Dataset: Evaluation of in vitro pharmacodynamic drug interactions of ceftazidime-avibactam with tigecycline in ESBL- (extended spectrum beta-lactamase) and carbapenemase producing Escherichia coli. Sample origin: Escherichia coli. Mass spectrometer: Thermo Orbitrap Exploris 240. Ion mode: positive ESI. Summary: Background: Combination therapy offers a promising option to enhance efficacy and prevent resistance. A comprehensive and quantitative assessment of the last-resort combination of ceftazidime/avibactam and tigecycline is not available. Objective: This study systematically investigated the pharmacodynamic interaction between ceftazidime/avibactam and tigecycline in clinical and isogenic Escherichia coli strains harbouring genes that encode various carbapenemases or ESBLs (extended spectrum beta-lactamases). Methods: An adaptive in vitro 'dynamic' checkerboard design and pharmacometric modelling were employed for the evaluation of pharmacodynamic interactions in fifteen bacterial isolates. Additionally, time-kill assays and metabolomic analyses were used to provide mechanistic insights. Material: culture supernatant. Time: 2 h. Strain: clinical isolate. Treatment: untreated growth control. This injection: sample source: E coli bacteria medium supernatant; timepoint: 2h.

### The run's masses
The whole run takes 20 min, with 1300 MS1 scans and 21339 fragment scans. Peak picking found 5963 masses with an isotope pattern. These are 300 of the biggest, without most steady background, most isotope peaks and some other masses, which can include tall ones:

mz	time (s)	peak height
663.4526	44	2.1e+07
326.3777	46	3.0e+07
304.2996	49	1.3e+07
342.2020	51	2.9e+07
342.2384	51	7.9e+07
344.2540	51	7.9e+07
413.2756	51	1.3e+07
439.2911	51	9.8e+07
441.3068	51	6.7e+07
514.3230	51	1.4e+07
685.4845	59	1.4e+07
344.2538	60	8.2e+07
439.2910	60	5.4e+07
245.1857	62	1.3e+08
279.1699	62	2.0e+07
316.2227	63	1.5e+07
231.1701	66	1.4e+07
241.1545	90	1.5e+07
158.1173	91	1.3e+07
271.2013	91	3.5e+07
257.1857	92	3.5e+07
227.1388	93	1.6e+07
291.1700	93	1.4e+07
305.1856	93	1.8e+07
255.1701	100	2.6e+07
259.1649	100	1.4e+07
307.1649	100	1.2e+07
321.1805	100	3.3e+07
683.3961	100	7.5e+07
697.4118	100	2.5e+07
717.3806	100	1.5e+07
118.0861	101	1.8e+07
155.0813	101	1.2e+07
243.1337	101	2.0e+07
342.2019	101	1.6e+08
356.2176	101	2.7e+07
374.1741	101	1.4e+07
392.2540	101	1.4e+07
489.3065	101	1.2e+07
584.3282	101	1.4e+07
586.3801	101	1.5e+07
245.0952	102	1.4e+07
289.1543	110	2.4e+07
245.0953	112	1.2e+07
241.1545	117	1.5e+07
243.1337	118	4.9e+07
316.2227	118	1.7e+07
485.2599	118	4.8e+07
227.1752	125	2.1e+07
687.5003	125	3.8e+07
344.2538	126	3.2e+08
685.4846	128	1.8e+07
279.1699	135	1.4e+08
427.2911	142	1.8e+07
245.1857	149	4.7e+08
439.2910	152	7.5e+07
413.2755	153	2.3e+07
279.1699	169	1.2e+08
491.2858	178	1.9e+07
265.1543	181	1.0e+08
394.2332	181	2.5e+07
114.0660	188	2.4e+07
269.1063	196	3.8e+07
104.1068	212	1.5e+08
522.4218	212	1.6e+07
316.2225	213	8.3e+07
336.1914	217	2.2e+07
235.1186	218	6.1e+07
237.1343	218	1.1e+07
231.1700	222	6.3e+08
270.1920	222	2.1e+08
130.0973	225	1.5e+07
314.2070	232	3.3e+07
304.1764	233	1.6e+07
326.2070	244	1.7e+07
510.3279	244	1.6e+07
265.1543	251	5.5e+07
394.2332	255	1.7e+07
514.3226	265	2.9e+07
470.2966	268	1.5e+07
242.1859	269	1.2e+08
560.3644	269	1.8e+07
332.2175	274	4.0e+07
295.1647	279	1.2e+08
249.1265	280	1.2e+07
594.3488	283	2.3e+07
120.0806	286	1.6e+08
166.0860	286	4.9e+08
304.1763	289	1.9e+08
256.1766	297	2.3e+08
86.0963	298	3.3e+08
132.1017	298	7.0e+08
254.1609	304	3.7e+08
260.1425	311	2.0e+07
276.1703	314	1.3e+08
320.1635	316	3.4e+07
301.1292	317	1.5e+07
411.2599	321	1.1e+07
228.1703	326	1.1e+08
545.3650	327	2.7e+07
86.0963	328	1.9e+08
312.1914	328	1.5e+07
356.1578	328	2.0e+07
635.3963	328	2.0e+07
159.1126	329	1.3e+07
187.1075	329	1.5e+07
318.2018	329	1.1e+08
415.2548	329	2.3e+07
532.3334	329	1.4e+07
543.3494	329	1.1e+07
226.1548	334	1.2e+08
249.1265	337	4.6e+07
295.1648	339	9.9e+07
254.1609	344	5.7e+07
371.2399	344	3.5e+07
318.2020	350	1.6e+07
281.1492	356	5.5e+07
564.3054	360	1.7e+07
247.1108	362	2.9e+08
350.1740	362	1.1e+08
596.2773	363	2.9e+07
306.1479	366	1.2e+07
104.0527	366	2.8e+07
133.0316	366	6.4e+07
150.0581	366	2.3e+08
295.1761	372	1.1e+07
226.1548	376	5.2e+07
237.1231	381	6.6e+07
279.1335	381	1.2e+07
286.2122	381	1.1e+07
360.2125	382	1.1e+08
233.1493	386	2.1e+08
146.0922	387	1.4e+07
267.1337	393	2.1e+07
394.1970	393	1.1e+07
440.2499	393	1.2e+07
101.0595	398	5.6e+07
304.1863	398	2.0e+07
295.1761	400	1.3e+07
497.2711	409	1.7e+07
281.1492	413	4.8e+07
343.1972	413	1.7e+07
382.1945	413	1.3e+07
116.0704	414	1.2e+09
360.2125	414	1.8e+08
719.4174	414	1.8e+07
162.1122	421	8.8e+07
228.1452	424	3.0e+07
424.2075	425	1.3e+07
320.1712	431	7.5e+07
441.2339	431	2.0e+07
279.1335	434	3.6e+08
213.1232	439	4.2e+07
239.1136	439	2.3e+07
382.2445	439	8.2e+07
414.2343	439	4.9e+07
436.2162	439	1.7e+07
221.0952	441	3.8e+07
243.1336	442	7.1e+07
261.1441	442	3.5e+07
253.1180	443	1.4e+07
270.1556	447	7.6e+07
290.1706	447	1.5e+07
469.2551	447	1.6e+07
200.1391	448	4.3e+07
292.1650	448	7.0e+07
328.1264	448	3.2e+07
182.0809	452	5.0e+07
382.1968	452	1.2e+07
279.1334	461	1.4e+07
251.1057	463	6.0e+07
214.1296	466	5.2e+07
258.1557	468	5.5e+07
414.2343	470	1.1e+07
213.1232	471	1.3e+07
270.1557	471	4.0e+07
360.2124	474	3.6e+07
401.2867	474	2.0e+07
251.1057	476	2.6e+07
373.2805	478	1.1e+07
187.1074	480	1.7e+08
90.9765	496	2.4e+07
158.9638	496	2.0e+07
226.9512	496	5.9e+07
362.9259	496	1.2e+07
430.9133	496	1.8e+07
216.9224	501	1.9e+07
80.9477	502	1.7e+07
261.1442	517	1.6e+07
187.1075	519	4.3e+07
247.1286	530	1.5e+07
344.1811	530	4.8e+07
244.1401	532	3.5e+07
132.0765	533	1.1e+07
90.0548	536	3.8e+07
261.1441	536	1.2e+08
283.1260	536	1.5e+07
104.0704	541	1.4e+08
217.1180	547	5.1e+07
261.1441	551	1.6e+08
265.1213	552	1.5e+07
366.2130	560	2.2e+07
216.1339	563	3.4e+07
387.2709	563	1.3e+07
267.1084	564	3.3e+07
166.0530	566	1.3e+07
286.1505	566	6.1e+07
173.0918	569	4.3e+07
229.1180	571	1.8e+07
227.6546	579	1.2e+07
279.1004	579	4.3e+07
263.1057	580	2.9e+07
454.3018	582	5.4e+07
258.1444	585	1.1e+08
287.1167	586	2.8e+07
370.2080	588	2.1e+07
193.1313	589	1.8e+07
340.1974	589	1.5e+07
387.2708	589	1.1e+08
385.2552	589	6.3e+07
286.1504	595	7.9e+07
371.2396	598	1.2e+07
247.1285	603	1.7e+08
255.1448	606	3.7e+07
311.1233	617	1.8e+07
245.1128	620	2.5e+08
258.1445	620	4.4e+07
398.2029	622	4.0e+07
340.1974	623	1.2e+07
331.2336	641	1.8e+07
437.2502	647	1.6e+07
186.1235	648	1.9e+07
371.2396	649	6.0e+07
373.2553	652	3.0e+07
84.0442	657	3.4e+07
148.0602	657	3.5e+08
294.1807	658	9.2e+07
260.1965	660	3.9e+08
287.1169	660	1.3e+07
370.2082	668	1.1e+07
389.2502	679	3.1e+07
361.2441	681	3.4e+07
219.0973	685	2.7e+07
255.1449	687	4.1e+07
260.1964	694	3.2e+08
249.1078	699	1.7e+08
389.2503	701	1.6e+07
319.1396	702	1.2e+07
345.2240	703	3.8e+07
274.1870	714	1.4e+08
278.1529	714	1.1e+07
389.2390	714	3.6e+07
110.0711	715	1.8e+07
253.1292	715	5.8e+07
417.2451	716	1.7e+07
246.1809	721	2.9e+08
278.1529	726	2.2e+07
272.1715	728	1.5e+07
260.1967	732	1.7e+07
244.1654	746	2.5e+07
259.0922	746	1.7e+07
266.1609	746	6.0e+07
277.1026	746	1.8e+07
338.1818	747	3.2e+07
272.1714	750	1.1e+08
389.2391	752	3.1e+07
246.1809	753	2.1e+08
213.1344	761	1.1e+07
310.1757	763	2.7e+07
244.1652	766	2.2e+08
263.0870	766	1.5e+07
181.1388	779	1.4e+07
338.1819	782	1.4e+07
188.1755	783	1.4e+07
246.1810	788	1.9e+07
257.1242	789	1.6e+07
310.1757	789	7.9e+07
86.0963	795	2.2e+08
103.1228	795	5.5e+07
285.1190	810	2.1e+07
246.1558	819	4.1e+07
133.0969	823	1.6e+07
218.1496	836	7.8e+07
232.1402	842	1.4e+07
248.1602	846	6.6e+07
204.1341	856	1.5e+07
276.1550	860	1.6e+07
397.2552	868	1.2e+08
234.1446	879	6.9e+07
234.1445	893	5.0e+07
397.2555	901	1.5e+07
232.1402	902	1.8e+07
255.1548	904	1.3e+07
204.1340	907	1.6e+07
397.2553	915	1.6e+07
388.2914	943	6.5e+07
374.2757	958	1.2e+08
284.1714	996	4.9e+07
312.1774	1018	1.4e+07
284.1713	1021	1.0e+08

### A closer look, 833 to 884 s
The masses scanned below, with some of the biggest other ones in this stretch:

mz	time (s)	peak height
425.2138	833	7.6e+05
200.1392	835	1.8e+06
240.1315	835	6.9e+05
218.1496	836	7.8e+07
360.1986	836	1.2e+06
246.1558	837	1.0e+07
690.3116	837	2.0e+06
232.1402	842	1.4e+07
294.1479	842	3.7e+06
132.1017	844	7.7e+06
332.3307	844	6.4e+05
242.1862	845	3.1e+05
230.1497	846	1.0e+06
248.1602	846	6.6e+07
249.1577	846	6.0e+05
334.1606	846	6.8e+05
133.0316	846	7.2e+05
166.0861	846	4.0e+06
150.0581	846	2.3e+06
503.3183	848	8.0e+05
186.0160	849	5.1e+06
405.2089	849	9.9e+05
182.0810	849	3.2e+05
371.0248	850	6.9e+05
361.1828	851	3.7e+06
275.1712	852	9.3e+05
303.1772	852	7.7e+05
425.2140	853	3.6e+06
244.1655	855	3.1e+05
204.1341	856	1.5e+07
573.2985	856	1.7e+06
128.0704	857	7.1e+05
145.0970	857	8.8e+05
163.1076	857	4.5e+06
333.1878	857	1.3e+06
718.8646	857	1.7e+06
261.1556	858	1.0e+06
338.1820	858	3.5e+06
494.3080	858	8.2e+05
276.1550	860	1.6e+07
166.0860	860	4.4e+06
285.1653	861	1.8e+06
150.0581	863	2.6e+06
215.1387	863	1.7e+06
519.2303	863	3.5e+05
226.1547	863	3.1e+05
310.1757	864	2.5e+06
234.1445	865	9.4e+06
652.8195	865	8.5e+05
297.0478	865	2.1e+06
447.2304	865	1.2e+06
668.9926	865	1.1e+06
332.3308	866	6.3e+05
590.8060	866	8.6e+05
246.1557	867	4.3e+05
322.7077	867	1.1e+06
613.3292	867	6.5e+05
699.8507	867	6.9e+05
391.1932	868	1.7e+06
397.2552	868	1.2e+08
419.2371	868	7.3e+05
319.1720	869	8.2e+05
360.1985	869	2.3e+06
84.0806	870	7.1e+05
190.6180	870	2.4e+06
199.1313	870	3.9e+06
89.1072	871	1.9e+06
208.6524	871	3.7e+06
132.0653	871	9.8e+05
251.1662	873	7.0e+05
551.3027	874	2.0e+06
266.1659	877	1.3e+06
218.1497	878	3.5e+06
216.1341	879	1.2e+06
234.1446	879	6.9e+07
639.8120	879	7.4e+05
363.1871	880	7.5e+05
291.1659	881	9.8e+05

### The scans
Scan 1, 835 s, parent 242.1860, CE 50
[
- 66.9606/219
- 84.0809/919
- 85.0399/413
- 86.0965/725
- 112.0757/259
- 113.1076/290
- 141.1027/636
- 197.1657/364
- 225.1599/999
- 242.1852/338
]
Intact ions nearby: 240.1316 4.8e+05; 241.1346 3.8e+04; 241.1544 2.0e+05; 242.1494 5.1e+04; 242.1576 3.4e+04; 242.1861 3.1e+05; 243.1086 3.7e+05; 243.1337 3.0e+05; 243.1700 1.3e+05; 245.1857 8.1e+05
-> Ion C12H24N3O2+, likely [M+H]+ of C12H23N3O2; structure open. Estimated probability 0.74.
Fragment ions:
m/z 84.0809 C5H10N+
m/z 85.0399 C3H5N2O+
m/z 86.0965 C5H12N+
m/z 112.0757 C6H10NO+
m/z 113.1076 C6H13N2+
m/z 141.1027 C7H13N2O+
m/z 225.1599 C12H21N2O2+ loss of NH3
m/z 242.1852 C12H24N3O2+ (precursor)
Possible structures for C12H23N3O2 [M+H]+ (probability):
3-(4-aminobutyl)-6-(2-methylpropyl)piperazine-2,5-dione, CC(C)CC1NC(=O)C(CCCCN)NC1=O: 0.34
3-(4-aminobutyl)-6-[(2S)-butan-2-yl]piperazine-2,5-dione, CCC(C)C1NC(=O)C(CCCCN)NC1=O (in silico): 0.12
not listed: 0.54

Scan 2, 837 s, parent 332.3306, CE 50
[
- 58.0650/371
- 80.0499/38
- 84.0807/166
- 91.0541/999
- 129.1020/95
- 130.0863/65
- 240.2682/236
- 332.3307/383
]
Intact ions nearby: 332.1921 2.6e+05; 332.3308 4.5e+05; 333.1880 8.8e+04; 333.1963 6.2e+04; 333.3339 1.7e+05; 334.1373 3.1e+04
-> Benzyl-dimethyl-tetradecylammonium, CCCCCCCCCCCCCC[N+](C)(C)Cc1ccccc1 or a close isomer (C23H42N, [M]+). Estimated probability 0.97. Likely class: Benzene and substituted derivatives.
Fragment ions:
m/z 58.0650 C3H8N+
m/z 84.0807 C5H10N+
m/z 91.0541 C7H7+
m/z 240.2682 C16H34N+ loss of C7H8
m/z 332.3307 C23H42N+ (precursor)

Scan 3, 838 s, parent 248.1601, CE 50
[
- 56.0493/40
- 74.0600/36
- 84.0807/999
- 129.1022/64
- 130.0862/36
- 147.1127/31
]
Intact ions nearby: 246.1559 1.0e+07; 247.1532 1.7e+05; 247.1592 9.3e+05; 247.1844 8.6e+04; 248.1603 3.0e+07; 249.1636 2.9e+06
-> Ion C10H22N3O4+, likely [M+H]+ of C10H21N3O4; structure open. Estimated probability 1.00. Likely class: Carboxylic acids and derivatives.
Fragment ions:
m/z 84.0807 C5H10N+
m/z 129.1022 C6H13N2O+
Possible structures for C10H21N3O4 [M+H]+ (probability):
Lysyl threonine, CC(O)C(NC(=O)C(N)CCCCN)C(=O)O: 0.29
Thr-Lys, CC(O)C(N)C(=O)NC(CCCCN)C(=O)O: 0.05
not listed: 0.66

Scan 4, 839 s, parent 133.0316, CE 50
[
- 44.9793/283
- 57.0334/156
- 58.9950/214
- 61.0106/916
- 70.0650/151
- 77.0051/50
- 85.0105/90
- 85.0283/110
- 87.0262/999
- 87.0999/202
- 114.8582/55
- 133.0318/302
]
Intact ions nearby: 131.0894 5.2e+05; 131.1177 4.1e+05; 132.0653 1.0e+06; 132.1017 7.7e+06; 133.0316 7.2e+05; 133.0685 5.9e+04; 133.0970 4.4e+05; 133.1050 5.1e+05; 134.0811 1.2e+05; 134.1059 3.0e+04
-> Neutral losses: CH2O2 to 87.0262. Small ions: 85.0283 C4H5O2+, 57.0334 C3H5O+. No confident formula. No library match. The spectrum may be mixed.

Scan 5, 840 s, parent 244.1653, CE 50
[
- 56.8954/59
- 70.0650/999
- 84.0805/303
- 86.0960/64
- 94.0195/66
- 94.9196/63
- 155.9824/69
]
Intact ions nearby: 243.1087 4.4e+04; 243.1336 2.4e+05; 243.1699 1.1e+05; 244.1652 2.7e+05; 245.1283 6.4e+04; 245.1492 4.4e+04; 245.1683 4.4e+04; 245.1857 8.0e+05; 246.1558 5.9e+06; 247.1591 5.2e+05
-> Ion C11H22N3O3+, likely [M+H]+ of C11H21N3O3; structure open. Estimated probability 0.92. Likely class: Carboxylic acids and derivatives. A better scan would help confirm this.
Fragment ions:
m/z 70.0650 C4H8N+
m/z 84.0805 C5H10N+
m/z 86.0960 C5H12N+

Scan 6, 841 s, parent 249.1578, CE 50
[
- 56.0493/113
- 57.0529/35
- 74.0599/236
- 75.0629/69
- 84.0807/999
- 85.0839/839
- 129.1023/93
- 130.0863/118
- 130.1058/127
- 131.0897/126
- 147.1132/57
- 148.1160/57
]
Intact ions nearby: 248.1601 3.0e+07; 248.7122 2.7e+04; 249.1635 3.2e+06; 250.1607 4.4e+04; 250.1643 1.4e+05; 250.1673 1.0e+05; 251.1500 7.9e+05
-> Small ions: 130.0863 C6H12NO2+, 129.1023 C6H13N2O+, 84.0807 C5H10N+, 74.0599 C3H8NO+, 56.0493 C3H6N+. Often a marker: 84.0807 (lysine or pipecolate immonium); isomers are possible. No confident formula. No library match. The spectrum may be mixed.

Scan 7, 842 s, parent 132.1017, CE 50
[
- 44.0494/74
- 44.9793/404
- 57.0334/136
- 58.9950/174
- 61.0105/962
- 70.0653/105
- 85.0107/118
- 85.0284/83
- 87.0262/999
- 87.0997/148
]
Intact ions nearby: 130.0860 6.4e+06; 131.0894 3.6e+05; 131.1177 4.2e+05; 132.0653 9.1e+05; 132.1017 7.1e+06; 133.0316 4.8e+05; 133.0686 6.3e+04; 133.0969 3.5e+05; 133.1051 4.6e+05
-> Ion formula C6H14NO2+; adduct and structure open. Possibly formed in the source. Some main peaks are unassigned, so the spectrum may be mixed.

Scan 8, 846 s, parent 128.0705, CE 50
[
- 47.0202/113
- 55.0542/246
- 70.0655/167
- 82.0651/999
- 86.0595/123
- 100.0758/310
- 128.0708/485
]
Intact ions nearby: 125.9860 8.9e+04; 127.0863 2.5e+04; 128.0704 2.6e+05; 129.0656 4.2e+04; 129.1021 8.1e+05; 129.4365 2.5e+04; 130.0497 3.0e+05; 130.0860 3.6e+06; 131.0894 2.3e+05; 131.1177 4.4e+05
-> Ion formula C6H10NO2+; adduct and structure open. Estimated probability 1.00.
Fragment ions:
m/z 55.0542 C4H7+ loss of C2H3NO2
m/z 70.0655 C4H8N+ loss of C2H2O2
m/z 82.0651 C5H8N+ loss of CH2O2
m/z 86.0595 C4H8NO+ loss of C2H2O
m/z 100.0758 C5H10NO+ loss of CO
m/z 128.0708 C6H10NO2+ (precursor)

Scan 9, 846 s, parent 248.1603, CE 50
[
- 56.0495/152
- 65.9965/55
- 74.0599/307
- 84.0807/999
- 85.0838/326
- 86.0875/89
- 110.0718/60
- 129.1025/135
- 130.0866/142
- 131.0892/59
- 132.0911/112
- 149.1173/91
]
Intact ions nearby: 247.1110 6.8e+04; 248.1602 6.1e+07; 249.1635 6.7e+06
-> Ion C10H22N3O4+, likely [M+H]+ of C10H21N3O4; structure open. Estimated probability 0.99. Likely class: Carboxylic acids and derivatives.
Fragment ions:
m/z 56.0495 C3H6N+
m/z 65.9965 C3NO+
m/z 74.0599 C3H8NO+
m/z 84.0807 C5H10N+
m/z 110.0718 C5H8N3+
m/z 129.1025 C6H13N2O+
m/z 130.0866 C6H12NO2+
m/z 149.1173 C7H17O3+ loss of C3H5N3O
Possible structures for C10H21N3O4 [M+H]+ (probability):
Thr-Lys, CC(O)C(N)C(=O)NC(CCCCN)C(=O)O: 0.13
not listed: 0.87

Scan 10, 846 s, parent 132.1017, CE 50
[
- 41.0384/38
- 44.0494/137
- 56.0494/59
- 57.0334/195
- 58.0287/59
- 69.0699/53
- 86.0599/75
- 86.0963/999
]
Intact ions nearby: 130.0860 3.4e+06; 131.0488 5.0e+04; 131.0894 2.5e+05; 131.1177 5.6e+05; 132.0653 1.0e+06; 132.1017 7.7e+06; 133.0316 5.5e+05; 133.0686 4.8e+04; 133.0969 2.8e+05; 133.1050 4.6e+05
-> C6H13NO2, [M+H]+: Leucine or an isomer (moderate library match). CC(C)CC(N)C(=O)O Ambiguous: Norleucine (CCCCC(N)C(=O)O) fits too.
Fragment ions:
m/z 41.0384 C3H5+ loss of C3H9NO2
m/z 44.0494 C2H6N+ loss of C4H8O2
m/z 69.0699 C5H9+ loss of CH5NO2
m/z 86.0963 C5H12N+ loss of CH2O2

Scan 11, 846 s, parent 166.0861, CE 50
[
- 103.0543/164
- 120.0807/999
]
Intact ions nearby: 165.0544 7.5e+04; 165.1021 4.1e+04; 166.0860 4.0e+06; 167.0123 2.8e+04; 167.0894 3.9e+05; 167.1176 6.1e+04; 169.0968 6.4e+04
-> C9H11NO2, seen as [M+H]+. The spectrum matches Phenylalanine, NC(Cc1ccccc1)C(=O)O (MSI level 2).
Fragment ions:
m/z 103.0543 C8H7+ loss of CH5NO2
m/z 120.0807 C8H10N+ loss of CH2O2

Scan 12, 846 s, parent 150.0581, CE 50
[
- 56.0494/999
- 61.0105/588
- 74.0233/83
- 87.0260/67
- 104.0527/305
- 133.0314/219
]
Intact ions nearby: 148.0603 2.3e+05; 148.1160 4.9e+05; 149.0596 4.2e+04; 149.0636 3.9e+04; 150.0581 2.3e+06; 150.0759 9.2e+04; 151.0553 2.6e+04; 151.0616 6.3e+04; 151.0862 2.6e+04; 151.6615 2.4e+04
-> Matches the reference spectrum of Methionine. Formula C5H11NO2S, ion [M+H]+, structure C(N)(CCSC)C(=O)O.
Fragment ions:
m/z 56.0494 C3H6N+ loss of C2H6O2S
m/z 61.0105 C2H5S+ loss of C3H7NO2
m/z 74.0233 C2H4NO2+ loss of C3H8S
m/z 87.0260 C4H7S+ loss of CH5NO2
m/z 104.0527 C4H10NS+ loss of CH2O2
m/z 133.0314 C5H9O2S+ loss of NH3

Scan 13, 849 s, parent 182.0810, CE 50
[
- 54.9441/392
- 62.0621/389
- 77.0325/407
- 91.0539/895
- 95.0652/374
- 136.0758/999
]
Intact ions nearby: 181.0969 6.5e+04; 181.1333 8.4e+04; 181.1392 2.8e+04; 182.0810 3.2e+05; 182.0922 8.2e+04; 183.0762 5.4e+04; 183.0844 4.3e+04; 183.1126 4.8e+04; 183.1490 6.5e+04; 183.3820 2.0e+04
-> [M+H]+ of C9H11NO3; best candidate, uncertain: 3-Hydroxyphenylalanine, NC(Cc1cccc(O)c1)C(=O)O. Estimated probability 0.52.
Fragment ions:
m/z 91.0539 C7H7+ loss of C2H5NO3
m/z 136.0758 C8H10NO+ loss of CH2O2
Possible structures for C9H11NO3 [M+H]+ (probability):
3-Hydroxyphenylalanine, NC(Cc1cccc(O)c1)C(=O)O: 0.52
Tyrosine, NC(Cc1ccc(O)cc1)C(=O)O: 0.03
not listed: 0.45

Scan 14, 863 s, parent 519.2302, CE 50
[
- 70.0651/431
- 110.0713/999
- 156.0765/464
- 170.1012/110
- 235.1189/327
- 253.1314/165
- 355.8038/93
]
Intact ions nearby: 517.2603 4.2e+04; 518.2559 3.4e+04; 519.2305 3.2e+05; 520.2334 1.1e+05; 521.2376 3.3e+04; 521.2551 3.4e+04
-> Ion C22H31N8O7+, likely [M+H]+ of C22H30N8O7; structure open. Estimated probability 0.99. Likely class: Carboxylic acids and derivatives.
Fragment ions:
m/z 70.0651 C4H8N+
m/z 110.0713 C5H8N3+
m/z 156.0765 C6H10N3O2+
m/z 235.1189 C11H15N4O2+
Possible structures for C22H30N8O7 [M+H]+ (probability):
NC(Cc1cnc[nH]1)C(=O)NC(CCC(=O)O)C(=O)N1CCCC1C(=O)NC(Cc1cnc[nH]1)C(=O)O (in silico): 0.08
NC(CCC(=O)O)C(=O)NC(Cc1cnc[nH]1)C(=O)N1CCCC1C(=O)NC(Cc1cnc[nH]1)C(=O)O (in silico): 0.05
NC(CCC(=O)NC(Cc1cnc[nH]1)C(=O)N1CCCC1C(=O)NC(Cc1cnc[nH]1)C(=O)O)C(=O)O (in silico): 0.03
not listed: 0.84

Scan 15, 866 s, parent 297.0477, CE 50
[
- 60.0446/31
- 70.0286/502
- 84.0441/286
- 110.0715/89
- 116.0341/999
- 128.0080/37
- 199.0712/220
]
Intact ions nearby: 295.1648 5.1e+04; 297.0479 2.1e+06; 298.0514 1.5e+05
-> Ion formula probably C8H14N2O8P+. Estimated probability 0.59.
Fragment ions:
m/z 70.0286 C3H4NO+
m/z 84.0441 C4H6NO+
m/z 116.0341 C4H6NO3+
m/z 199.0712 C8H11N2O4+ loss of H3PO4
Possible structures for C8H13N2O8P [M+H]+ (probability):
O=C1CCC(C(=O)NC(COP(=O)(O)O)C(=O)O)N1 (in silico): 0.16
not listed: 0.84

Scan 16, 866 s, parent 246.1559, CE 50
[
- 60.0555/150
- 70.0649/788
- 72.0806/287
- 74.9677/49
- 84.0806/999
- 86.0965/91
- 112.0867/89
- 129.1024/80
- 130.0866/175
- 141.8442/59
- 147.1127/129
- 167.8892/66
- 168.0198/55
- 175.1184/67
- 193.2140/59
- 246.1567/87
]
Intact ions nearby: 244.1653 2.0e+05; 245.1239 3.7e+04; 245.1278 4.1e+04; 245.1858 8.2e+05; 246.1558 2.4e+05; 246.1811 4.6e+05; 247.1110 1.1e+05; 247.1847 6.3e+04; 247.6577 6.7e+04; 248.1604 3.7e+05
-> Ion C9H20N5O3+, likely [M+H]+ of C9H19N5O3; structure open. Estimated probability 0.97.
Fragment ions:
m/z 70.0649 C4H8N+
m/z 72.0806 C4H10N+
m/z 84.0806 C5H10N+
m/z 86.0965 C5H12N+
m/z 112.0867 C5H10N3+
m/z 129.1024 C6H13N2O+
m/z 130.0866 C6H12NO2+
m/z 147.1127 C6H15N2O2+ loss of C3H5N3O
m/z 175.1184 C6H15N4O2+ loss of C3H5NO
m/z 246.1567 C9H20N5O3+ (precursor)
Possible structures for C9H19N5O3 [M+H]+ (probability):
Arginylalanine, CC(NC(=O)C(N)CCCNC(=N)N)C(=O)O: 0.11
not listed: 0.89

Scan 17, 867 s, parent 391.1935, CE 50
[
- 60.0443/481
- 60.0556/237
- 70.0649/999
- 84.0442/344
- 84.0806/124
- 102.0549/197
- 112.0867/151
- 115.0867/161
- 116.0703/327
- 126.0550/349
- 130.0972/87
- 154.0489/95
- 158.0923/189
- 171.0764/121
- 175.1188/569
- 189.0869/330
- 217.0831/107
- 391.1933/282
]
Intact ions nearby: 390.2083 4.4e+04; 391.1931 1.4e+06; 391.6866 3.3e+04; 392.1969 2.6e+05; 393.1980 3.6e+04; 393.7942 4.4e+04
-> Ion C14H27N6O7+, likely [M+H]+ of C14H26N6O7; structure open. Estimated probability 0.99. Likely class: Polypeptides.
Fragment ions:
m/z 60.0443 C2H6NO+
m/z 70.0649 C4H8N+
m/z 84.0442 C4H6NO+
m/z 84.0806 C5H10N+
m/z 102.0549 C4H8NO2+
m/z 112.0867 C5H10N3+
m/z 115.0867 C5H11N2O+
m/z 116.0703 C5H10NO2+
m/z 126.0550 C6H8NO2+
m/z 130.0972 C5H12N3O+
m/z 154.0489 C7H8NO3+
m/z 158.0923 C6H12N3O2+
m/z 171.0764 C7H11N2O3+
m/z 175.1188 C6H15N4O2+
m/z 189.0869 C7H13N2O4+
m/z 391.1933 C14H27N6O7+ (precursor)
Possible structures for C14H26N6O7 [M+H]+ (probability):
Ser-Glu-Arg, NC(N)=NCCCC(NC(=O)C(CCC(=O)O)NC(=O)C(N)CO)C(=O)O: 0.48
Glu-Ser-Arg, NC(N)=NCCCC(NC(=O)C(CO)NC(=O)C(N)CCC(=O)O)C(=O)O: 0.04
not listed: 0.48

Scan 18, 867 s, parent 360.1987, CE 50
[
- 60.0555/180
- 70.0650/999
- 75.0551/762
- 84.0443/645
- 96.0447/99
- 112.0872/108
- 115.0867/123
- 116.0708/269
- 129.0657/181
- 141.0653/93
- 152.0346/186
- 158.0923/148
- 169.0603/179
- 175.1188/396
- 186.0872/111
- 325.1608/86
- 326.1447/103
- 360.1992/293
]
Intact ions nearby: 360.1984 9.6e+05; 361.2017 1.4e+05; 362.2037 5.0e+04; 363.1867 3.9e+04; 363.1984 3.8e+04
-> Ion C13H26N7O5+, likely [M+H]+ of C13H25N7O5; structure open. Estimated probability 1.00. Likely class: Polypeptides.
Fragment ions:
m/z 70.0650 C4H8N+
m/z 75.0551 C2H7N2O+
m/z 84.0443 C4H6NO+
m/z 96.0447 C5H6NO+
m/z 112.0872 C5H10N3+
m/z 115.0867 C5H11N2O+
m/z 116.0708 C5H10NO2+
m/z 129.0657 C5H9N2O2+
m/z 141.0653 C6H9N2O2+
m/z 152.0346 C7H6NO3+
m/z 158.0923 C6H12N3O2+
m/z 169.0603 C7H9N2O3+
m/z 175.1188 C6H15N4O2+
m/z 186.0872 C7H12N3O3+
m/z 325.1608 C13H21N6O4+ loss of H2O + NH3
m/z 360.1992 C13H26N7O5+ (precursor)
Possible structures for C13H25N7O5 [M+H]+ (probability):
Gly-Gln-Arg, NCC(=O)NC(CCC(N)=O)C(=O)NC(CCCN=C(N)N)C(=O)O: 0.46
not listed: 0.54

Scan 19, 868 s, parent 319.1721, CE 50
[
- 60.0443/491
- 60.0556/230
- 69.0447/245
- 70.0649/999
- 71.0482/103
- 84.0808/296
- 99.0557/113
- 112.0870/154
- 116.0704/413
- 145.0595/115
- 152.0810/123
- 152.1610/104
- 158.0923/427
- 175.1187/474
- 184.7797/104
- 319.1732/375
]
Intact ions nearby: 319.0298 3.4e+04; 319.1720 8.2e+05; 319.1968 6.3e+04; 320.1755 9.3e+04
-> Ion C11H23N6O5+, likely [M+H]+ of C11H22N6O5; structure open. Estimated probability 0.98. Likely class: Polypeptides.
Fragment ions:
m/z 60.0443 C2H6NO+
m/z 69.0447 C3H5N2+
m/z 70.0649 C4H8N+
m/z 71.0482 C4H7O+
m/z 84.0808 C5H10N+
m/z 99.0557 C4H7N2O+
m/z 112.0870 C5H10N3+
m/z 116.0704 C5H10NO2+
m/z 152.0810 C7H10N3O+
m/z 158.0923 C6H12N3O2+
m/z 175.1187 C6H15N4O2+
m/z 319.1732 C11H23N6O5+ (precursor)
Possible structures for C11H22N6O5 [M+H]+ (probability):
Gly-Ser-Arg, NCC(=O)NC(CO)C(=O)NC(CCCN=C(N)N)C(=O)O: 0.36
not listed: 0.64

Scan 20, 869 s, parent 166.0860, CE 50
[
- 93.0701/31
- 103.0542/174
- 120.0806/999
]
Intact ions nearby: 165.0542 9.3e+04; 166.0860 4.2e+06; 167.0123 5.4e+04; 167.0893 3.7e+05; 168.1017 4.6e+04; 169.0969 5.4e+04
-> Putatively Phenylalanine (C9H11NO2, [M+H]+): c1(CC(N)C(=O)O)ccccc1.
Fragment ions:
m/z 93.0701 C7H9+ loss of C2H3NO2
m/z 103.0542 C8H7+ loss of CH5NO2
m/z 120.0806 C8H10N+ loss of CH2O2

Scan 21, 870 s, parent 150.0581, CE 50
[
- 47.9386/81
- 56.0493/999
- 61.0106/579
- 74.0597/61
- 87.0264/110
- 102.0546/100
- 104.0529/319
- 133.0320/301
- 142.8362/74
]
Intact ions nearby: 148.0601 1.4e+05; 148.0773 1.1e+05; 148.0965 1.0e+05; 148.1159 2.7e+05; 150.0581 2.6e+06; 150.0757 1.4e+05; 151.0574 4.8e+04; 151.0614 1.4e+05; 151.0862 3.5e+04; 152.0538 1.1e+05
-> Neutral formula C5H11NO2S ([M+H]+); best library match Methionine, SMILES CSCCC(N)C(=O)O.
Fragment ions:
m/z 56.0493 C3H6N+ loss of C2H6O2S
m/z 61.0106 C2H5S+ loss of C3H7NO2
m/z 74.0597 C3H8NO+ loss of C2H4OS
m/z 87.0264 C4H7S+ loss of CH5NO2
m/z 102.0546 C4H8NO2+ loss of CH4S
m/z 104.0529 C4H10NS+ loss of CH2O2
m/z 133.0320 C5H9O2S+ loss of NH3

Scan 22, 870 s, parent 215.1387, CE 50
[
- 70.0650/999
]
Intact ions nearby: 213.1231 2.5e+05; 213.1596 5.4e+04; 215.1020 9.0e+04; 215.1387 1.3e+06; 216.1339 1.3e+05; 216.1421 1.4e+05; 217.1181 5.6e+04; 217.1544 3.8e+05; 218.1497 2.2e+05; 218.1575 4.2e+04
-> Ion formula C10H19N2O3+; adduct and structure open. Possibly formed in the source. Estimated probability 1.00.
Fragment ions:
m/z 70.0650 C4H8N+

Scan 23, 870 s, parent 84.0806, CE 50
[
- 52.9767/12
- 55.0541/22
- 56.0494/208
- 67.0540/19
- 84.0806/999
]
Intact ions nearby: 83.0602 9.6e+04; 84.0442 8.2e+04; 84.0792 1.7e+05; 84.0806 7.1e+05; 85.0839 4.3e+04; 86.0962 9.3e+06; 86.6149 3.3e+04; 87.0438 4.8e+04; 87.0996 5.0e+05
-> Ion formula C5H10N+; adduct and structure open. Estimated probability 1.00.
Fragment ions:
m/z 55.0541 C4H7+ loss of CH3N
m/z 56.0494 C3H6N+ loss of C2H4
m/z 67.0540 C5H7+ loss of NH3
m/z 84.0806 C5H10N+ (precursor)
Possible structures (probability):
Prolinol, OCC1CCCN1 as [M+H-H2O]+: 0.26
piperidin-3-ol, OC1CCCNC1 as [M+H-H2O]+: 0.10
Tetrahydropyridine, C1=CNCCC1 as [M+H]+: 0.05
not listed: 0.59

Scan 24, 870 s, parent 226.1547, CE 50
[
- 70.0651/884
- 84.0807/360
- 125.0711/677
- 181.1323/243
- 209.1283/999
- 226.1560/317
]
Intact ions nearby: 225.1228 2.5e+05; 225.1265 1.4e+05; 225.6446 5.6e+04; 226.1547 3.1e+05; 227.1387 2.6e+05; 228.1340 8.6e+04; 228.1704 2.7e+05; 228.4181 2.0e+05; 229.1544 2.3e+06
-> Ion C11H20N3O2+, likely [M+H]+ of C11H19N3O2; structure open. Estimated probability 0.82. Likely class: Carboxylic acids and derivatives.
Fragment ions:
m/z 70.0651 C4H8N+
m/z 84.0807 C5H10N+
m/z 125.0711 C6H9N2O+
m/z 209.1283 C11H17N2O2+ loss of NH3
m/z 226.1560 C11H20N3O2+ (precursor)

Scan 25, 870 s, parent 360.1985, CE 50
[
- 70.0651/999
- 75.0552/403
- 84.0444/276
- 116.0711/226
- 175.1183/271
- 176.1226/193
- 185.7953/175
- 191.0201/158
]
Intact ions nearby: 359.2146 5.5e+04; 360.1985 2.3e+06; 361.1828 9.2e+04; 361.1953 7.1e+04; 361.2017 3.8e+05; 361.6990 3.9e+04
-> Ion C13H26N7O5+, likely [M+H]+ of C13H25N7O5; structure open. Estimated probability 0.96. Likely class: Polypeptides.
Fragment ions:
m/z 70.0651 C4H8N+
m/z 75.0552 C2H7N2O+
m/z 84.0444 C4H6NO+
m/z 116.0711 C5H10NO2+
m/z 175.1183 C6H15N4O2+
Possible structures for C13H25N7O5 [M+H]+ (probability):
Gly-Gln-Arg, NCC(=O)NC(CCC(N)=O)C(=O)NC(CCCN=C(N)N)C(=O)O: 0.49
not listed: 0.51

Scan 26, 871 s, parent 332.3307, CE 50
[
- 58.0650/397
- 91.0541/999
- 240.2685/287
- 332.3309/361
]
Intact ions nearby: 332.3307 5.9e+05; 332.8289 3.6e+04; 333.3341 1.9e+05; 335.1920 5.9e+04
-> Benzyl-dimethyl-tetradecylammonium, CCCCCCCCCCCCCC[N+](C)(C)Cc1ccccc1 or a close isomer (C23H42N, [M]+). Estimated probability 0.97. Likely class: Benzene and substituted derivatives.
Fragment ions:
m/z 58.0650 C3H8N+
m/z 91.0541 C7H7+
m/z 240.2685 C16H34N+ loss of C7H8
m/z 332.3309 C23H42N+ (precursor)

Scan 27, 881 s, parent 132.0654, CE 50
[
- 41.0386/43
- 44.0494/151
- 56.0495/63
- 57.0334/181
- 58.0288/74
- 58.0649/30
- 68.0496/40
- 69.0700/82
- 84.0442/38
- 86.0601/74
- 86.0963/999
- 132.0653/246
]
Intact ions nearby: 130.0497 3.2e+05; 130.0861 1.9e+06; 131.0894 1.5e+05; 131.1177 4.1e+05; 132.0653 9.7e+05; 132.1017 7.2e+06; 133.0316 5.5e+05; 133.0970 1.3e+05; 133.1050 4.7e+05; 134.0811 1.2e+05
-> Ion formula C5H10NO3+; adduct and structure open. Some main peaks are unassigned, so the spectrum may be mixed. The spectrum may be mixed.

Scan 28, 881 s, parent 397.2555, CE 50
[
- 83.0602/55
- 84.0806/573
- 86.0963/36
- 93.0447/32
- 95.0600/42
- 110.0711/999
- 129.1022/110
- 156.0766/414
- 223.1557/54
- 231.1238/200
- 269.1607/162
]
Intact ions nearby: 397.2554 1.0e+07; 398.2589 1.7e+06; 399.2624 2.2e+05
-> Tentatively CC(C)CC(NC(=O)C(Cc1cnc[nH]1)NC(=O)C(N)CCCCN)C(=O)O or a related isomer (C18H32N6O4, [M+H]+). Estimated probability 0.53. Likely class: Polypeptides.
Fragment ions:
m/z 83.0602 C4H7N2+
m/z 84.0806 C5H10N+
m/z 95.0600 C5H7N2+
m/z 110.0711 C5H8N3+
m/z 129.1022 C6H13N2O+
m/z 156.0766 C6H10N3O2+
m/z 223.1557 C11H19N4O+
m/z 269.1607 C12H21N4O3+

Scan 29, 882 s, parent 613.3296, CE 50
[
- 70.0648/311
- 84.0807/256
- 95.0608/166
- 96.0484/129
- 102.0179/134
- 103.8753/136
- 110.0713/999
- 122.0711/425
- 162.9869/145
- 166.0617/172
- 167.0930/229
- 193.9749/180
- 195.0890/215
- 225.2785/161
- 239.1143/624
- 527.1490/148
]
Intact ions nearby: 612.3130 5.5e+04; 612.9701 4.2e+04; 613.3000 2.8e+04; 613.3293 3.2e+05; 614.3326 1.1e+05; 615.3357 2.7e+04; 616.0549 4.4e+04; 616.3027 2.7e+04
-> Ion C26H45N8O9+, likely [M+H]+ of C26H44N8O9; structure open. Estimated probability 0.88. Likely class: Polypeptides.
Fragment ions:
m/z 70.0648 C4H8N+
m/z 84.0807 C5H10N+
m/z 95.0608 C5H7N2+
m/z 102.0179 C3H4NO3+
m/z 110.0713 C5H8N3+
m/z 122.0711 C6H8N3+
m/z 162.9869 C4H3O7+
m/z 166.0617 C7H8N3O2+
m/z 167.0930 C7H11N4O+
m/z 195.0890 C10H13NO3+•
m/z 239.1143 C10H15N4O3+

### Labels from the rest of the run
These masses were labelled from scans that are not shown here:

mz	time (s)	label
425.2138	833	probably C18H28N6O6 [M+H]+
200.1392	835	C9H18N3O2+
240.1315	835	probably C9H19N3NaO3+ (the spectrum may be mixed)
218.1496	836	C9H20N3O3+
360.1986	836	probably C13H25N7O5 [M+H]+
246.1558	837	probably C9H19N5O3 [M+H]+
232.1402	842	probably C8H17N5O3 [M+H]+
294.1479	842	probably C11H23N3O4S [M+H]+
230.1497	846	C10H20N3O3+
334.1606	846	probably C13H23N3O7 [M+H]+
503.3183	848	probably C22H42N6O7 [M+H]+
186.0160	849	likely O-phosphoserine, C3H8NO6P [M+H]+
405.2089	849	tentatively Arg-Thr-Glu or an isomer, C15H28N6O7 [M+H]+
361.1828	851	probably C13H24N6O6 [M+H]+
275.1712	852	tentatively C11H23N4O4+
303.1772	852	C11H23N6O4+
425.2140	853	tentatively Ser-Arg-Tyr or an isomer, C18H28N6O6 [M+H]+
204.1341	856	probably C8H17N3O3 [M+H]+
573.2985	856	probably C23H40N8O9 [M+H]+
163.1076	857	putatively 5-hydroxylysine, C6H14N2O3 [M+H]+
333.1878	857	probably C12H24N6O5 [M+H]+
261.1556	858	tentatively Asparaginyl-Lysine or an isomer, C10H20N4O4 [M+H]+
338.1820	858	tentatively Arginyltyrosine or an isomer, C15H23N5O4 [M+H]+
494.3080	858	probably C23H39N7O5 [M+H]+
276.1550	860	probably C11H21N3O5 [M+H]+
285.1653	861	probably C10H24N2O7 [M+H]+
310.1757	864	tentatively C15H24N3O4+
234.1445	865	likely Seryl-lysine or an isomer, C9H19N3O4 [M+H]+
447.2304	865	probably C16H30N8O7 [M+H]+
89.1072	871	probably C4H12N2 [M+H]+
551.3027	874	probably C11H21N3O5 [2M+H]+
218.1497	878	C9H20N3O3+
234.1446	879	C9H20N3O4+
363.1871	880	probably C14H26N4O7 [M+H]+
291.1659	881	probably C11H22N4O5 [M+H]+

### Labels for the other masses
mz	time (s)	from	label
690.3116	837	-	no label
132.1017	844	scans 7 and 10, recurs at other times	tentatively Leucine or an isomer, C6H13NO2 [M+H]+ (perhaps background, or a peak's tail)
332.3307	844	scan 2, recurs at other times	Benzyl-dimethyl-tetradecylammonium or an isomer, C23H42N [M]+, usually a lab contaminant (perhaps background, or a peak's tail)
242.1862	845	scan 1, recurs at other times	probably C12H23N3O2 [M+H]+ (perhaps background, or a peak's tail)
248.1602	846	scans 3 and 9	probably C10H21N3O4 [M+H]+
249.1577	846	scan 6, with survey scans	probably an isotope peak of 248.1602
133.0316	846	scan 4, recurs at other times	no label (perhaps background, or a peak's tail)
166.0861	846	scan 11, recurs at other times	putatively Phenylalanine, C9H11NO2 [M+H]+ (perhaps background, or a peak's tail)
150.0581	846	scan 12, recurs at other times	putatively Methionine, C5H11NO2S [M+H]+ (perhaps background, or a peak's tail)
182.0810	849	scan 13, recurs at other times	tentatively 3-Hydroxyphenylalanine, C9H11NO3 [M+H]+ (perhaps background, or a peak's tail)
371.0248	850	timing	probably [2M+H]+ of the molecule that gives 186.0160 (likely O-phosphoserine)
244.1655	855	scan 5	probably C11H21N3O3 [M+H]+
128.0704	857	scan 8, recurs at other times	C6H10NO2+ (perhaps background, or a peak's tail)
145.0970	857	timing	probably [M+H-H2O]+ of the molecule that gives 163.1076 (putatively 5-hydroxylysine)
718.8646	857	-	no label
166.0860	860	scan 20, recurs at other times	putatively Phenylalanine, C9H11NO2 [M+H]+ (perhaps background, or a peak's tail)
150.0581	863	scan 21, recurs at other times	putatively Methionine, C5H11NO2S [M+H]+ (perhaps background, or a peak's tail)
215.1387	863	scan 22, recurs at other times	C10H19N2O3+ (perhaps background, or a peak's tail)
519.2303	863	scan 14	probably C22H30N8O7 [M+H]+
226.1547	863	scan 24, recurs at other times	probably C11H19N3O2 [M+H]+ (perhaps background, or a peak's tail)
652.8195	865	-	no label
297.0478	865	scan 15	tentatively C8H14N2O8P+
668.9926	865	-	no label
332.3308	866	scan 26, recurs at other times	Benzyl-dimethyl-tetradecylammonium or an isomer, C23H42N [M]+, usually a lab contaminant (perhaps background, or a peak's tail)
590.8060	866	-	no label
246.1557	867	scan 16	probably C9H19N5O3 [M+H]+
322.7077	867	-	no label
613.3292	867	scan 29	probably C26H44N8O9 [M+H]+
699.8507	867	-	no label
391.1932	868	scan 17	probably C14H26N6O7 [M+H]+
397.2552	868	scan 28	tentatively CC(C)CC(NC(=O)C(Cc1cnc[nH]1)NC(=O)C(N)CCCCN)C(=O)O or an isomer, C18H32N6O4 [M+H]+
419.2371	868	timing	probably [M+Na]+ of the molecule that gives 397.2552 (C18H32N6O4)
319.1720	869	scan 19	probably C11H22N6O5 [M+H]+
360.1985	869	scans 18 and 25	probably C13H25N7O5 [M+H]+
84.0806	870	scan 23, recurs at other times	C5H10N+ (perhaps background, or a peak's tail)
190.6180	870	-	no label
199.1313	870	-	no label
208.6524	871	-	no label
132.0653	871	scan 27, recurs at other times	probably C5H10NO3+ (the spectrum may be mixed) (perhaps background, or a peak's tail)
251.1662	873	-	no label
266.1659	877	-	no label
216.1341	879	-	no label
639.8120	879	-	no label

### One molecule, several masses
- At 849 s, 2 masses probably come from one molecule, likely O-phosphoserine (C3H8NO6P): 186.0160 [M+H]+ and 371.0248 [2M+H]+.
- At 857 s, 2 masses probably come from one molecule, putatively 5-hydroxylysine (C6H14N2O3): 163.1076 [M+H]+ and 145.0970 [M+H-H2O]+.
- At 868 s, 2 masses probably come from one molecule, tentatively CC(C)CC(NC(=O)C(Cc1cnc[nH]1)NC(=O)C(N)CCCCN)C(=O)O or an isomer (C18H32N6O4): 397.2552 [M+H]+ and 419.2371 [M+Na]+.